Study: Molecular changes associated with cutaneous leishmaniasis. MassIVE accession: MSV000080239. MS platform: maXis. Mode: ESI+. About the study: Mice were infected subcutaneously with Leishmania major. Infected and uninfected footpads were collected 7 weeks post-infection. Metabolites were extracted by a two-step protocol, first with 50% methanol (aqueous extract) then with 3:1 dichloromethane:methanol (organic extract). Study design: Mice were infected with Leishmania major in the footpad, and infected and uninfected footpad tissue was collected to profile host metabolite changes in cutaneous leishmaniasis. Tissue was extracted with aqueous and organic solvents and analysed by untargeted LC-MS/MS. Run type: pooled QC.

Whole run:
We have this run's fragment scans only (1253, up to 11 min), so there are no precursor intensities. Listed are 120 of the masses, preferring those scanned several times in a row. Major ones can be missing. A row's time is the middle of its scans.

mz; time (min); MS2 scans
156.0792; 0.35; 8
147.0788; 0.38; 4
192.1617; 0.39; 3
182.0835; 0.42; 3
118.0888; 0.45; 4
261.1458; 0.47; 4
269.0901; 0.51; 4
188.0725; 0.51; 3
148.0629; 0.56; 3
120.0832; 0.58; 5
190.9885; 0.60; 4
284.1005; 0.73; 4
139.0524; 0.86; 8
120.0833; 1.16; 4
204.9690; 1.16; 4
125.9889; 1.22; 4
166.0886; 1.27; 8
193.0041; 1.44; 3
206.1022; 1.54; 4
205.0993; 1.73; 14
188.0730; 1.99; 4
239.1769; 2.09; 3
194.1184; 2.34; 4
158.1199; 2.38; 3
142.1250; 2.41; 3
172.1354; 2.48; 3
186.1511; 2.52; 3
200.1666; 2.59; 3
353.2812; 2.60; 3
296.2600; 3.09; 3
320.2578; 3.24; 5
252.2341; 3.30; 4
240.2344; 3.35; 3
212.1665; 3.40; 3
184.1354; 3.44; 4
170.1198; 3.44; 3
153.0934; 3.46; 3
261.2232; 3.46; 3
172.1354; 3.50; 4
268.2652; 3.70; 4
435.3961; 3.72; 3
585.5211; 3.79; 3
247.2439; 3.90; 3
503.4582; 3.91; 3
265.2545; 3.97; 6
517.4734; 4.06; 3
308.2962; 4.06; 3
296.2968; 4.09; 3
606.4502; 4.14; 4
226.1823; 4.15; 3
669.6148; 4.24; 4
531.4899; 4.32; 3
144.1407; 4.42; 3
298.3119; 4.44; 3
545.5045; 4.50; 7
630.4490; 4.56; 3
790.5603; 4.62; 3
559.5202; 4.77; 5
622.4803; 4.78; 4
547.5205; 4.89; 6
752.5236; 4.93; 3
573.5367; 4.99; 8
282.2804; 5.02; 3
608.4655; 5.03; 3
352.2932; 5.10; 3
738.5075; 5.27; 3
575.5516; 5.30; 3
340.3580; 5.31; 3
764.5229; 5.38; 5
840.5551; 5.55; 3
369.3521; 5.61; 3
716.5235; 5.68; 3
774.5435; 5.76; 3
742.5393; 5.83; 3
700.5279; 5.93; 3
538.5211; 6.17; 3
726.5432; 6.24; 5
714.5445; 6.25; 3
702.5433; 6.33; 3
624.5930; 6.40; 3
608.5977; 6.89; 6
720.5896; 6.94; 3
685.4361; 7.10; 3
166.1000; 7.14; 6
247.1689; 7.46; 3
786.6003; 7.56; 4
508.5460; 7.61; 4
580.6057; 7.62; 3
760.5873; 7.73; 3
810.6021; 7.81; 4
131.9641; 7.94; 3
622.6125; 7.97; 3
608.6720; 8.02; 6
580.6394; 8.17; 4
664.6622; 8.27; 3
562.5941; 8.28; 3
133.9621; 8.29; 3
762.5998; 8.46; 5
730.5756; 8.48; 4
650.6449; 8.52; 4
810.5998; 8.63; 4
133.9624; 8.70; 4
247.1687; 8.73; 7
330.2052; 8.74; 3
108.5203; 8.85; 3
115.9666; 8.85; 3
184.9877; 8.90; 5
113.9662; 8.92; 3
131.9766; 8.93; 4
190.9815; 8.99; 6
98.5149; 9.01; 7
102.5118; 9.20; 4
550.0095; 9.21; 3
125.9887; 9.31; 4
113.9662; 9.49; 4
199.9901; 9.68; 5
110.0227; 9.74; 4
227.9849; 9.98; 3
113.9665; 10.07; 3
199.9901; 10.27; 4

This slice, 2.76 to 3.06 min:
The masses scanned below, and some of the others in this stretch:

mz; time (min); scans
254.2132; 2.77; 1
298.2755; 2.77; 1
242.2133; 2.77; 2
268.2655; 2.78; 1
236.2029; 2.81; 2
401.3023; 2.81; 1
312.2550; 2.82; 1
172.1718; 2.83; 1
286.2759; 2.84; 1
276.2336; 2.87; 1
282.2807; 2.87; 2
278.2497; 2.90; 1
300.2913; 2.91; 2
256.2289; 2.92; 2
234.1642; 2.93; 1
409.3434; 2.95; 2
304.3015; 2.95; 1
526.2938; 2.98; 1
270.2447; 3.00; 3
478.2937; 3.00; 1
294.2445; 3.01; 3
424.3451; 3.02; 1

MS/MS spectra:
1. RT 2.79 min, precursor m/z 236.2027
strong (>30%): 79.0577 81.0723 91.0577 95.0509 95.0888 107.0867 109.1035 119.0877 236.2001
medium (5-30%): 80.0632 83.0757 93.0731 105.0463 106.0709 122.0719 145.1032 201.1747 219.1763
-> Tentative composition C15H26NO+. This spectrum alone may not be enough to confirm it. Much of the strong signal is not assigned to this ion.

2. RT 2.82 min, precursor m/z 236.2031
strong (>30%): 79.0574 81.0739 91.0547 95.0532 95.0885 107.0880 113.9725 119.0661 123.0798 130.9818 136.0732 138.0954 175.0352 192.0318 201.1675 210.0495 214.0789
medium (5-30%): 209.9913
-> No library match. No formula scored well. Precursor loses H2O + NH3 to 201.1675. Small ions: 91.0547 C7H7+.

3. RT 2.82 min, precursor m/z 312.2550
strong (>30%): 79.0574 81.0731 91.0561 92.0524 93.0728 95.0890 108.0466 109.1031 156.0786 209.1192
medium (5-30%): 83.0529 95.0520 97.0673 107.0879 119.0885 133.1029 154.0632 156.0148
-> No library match. No formula scored well.

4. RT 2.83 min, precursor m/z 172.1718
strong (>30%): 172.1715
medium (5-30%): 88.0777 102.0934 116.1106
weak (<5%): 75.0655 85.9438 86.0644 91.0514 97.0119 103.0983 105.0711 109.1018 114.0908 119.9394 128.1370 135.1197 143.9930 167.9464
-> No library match. No formula scored well. Precursor loses C4H8 to 116.1106.

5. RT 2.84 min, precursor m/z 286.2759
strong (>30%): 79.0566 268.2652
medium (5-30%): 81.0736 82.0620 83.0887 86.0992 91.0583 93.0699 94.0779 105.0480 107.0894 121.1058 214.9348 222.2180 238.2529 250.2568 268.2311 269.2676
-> Tentative composition C17H36NO2+. (p = 0.85).
Annotated peaks: 268.2652 C17H34NO+; 238.2529 C16H32N+; 93.0699 C7H9+

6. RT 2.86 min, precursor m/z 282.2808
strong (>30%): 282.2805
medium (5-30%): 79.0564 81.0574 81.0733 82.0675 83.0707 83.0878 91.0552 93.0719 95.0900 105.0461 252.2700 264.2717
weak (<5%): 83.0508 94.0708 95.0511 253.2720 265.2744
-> Tentative composition C18H36NO+.

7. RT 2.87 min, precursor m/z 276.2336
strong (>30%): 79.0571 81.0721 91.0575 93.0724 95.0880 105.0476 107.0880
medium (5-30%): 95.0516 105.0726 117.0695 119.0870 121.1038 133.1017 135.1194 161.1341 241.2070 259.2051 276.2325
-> Tentative composition C18H30NO+. This spectrum alone may not be enough to confirm it. Much of the strong signal is not assigned to this ion.

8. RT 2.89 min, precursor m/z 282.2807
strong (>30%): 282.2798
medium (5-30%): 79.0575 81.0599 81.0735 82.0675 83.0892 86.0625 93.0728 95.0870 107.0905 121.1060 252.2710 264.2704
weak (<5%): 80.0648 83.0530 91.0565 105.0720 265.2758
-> The ion is C18H36NO+.

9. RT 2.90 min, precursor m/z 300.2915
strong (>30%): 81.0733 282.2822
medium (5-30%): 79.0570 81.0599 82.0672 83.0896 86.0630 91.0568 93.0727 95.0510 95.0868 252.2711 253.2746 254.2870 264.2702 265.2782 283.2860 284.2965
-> Tentative composition C18H38NO2+. A better scan would help confirm this.

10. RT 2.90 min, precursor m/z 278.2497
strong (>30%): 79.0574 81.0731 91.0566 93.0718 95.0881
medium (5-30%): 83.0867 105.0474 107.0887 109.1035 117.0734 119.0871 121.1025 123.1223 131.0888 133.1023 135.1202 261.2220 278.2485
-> The ion is C18H32NO+. Much of the strong signal is not assigned to this ion.

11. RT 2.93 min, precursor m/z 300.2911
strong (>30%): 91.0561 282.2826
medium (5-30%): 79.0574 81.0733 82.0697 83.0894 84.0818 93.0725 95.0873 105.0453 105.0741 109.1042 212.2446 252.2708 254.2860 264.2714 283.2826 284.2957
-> Tentative composition C18H38NO2+. A better scan would help confirm this. Much of the strong signal is not assigned to this ion.

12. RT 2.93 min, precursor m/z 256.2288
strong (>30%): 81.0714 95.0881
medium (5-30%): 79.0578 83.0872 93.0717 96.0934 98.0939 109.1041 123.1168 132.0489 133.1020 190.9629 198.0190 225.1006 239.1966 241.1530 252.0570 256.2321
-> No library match. No formula scored well. Small ions: 123.1168 C9H15+.

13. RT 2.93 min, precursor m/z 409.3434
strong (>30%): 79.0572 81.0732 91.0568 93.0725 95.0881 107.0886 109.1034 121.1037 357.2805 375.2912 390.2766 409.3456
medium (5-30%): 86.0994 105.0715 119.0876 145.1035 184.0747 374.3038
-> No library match. No formula scored well.

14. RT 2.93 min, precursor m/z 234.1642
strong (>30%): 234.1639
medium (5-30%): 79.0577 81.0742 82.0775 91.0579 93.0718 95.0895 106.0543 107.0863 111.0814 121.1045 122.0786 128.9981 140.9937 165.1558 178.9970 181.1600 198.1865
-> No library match. No formula scored well.

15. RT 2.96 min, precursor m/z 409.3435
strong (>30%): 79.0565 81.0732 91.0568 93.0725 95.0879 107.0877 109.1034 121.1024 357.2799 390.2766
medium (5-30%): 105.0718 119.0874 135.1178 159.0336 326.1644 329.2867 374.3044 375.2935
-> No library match. No formula scored well. Small ions: 135.1178 C10H15+, 121.1024 C9H13+.

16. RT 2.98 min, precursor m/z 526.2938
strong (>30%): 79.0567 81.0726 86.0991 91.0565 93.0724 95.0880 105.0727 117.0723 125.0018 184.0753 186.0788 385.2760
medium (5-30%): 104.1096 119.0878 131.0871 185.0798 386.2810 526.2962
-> The ion is C27H45NO7P+. A better scan would help confirm this. Much of the strong signal is not assigned to this ion.

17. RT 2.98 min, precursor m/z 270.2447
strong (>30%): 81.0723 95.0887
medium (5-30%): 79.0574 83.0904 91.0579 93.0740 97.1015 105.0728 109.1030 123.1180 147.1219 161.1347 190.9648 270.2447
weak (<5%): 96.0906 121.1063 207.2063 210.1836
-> Tentative composition C16H32NO2+. A better scan would help confirm this. Much of the strong signal is not assigned to this ion.

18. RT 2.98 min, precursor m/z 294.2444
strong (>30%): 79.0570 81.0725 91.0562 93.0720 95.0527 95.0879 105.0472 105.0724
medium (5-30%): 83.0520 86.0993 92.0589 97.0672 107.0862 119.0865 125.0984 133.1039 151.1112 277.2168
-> Tentative composition C18H32NO2+. Much of the strong signal is not assigned to this ion.

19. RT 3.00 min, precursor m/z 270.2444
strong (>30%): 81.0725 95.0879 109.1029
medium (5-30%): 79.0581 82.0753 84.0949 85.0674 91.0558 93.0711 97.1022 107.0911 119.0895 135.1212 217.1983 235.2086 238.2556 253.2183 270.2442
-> Tentative composition C16H32NO2+. A better scan would help confirm this. Much of the strong signal is not assigned to this ion.

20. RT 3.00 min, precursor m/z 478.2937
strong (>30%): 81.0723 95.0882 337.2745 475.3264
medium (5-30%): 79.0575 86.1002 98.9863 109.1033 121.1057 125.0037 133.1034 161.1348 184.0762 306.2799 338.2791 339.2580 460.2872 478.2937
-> The ion is C23H45NO7P+.

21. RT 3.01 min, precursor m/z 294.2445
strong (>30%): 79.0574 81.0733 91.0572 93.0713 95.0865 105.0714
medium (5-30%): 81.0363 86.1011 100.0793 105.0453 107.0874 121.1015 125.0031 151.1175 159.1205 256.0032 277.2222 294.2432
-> Tentative composition C18H32NO2+. A better scan would help confirm this. Much of the strong signal is not assigned to this ion.

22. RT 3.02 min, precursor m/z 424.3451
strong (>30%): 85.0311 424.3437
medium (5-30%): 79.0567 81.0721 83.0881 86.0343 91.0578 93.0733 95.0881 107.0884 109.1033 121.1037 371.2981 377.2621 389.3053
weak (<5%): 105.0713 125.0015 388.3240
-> Tentative composition C25H46NO4+. Much of the strong signal is not assigned to this ion.

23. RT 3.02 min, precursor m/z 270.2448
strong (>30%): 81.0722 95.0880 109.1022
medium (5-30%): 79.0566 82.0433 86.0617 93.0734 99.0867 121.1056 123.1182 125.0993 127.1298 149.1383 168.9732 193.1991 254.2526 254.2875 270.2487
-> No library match. No formula scored well. Small ions: 123.1182 C9H15+, 109.1022 C8H13+.

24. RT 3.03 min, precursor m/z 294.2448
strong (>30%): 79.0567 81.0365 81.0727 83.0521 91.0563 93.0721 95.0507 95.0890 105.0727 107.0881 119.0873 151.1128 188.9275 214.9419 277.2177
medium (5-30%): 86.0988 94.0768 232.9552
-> Tentative composition C18H32NO2+. A better scan would help confirm this. Much of the strong signal is not assigned to this ion.

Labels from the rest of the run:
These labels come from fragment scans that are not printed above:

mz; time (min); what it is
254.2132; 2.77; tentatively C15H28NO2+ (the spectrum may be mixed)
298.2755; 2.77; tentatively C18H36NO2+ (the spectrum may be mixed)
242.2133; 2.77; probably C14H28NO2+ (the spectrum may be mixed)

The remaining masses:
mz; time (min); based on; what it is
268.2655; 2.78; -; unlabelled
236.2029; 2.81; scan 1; tentatively C15H26NO+ (the spectrum may be mixed)
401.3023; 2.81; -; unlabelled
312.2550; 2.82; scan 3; unlabelled
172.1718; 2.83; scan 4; unlabelled
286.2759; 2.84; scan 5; tentatively C17H36NO2+
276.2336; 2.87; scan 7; tentatively C18H30NO+ (the spectrum may be mixed)
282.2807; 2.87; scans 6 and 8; tentatively C18H36NO+
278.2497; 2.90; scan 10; probably C18H32NO+ (the spectrum may be mixed)
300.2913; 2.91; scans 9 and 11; tentatively C18H38NO2+
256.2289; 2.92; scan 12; unlabelled
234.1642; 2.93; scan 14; unlabelled
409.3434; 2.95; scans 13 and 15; unlabelled
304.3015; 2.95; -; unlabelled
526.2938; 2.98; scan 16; probably C27H45NO7P+ (the spectrum may be mixed)
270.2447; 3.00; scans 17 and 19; tentatively C16H32NO2+ (the spectrum may be mixed)
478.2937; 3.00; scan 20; probably C23H45NO7P+
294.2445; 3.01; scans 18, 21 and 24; tentatively C18H32NO2+ (the spectrum may be mixed)
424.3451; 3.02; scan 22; tentatively C25H46NO4+ (the spectrum may be mixed)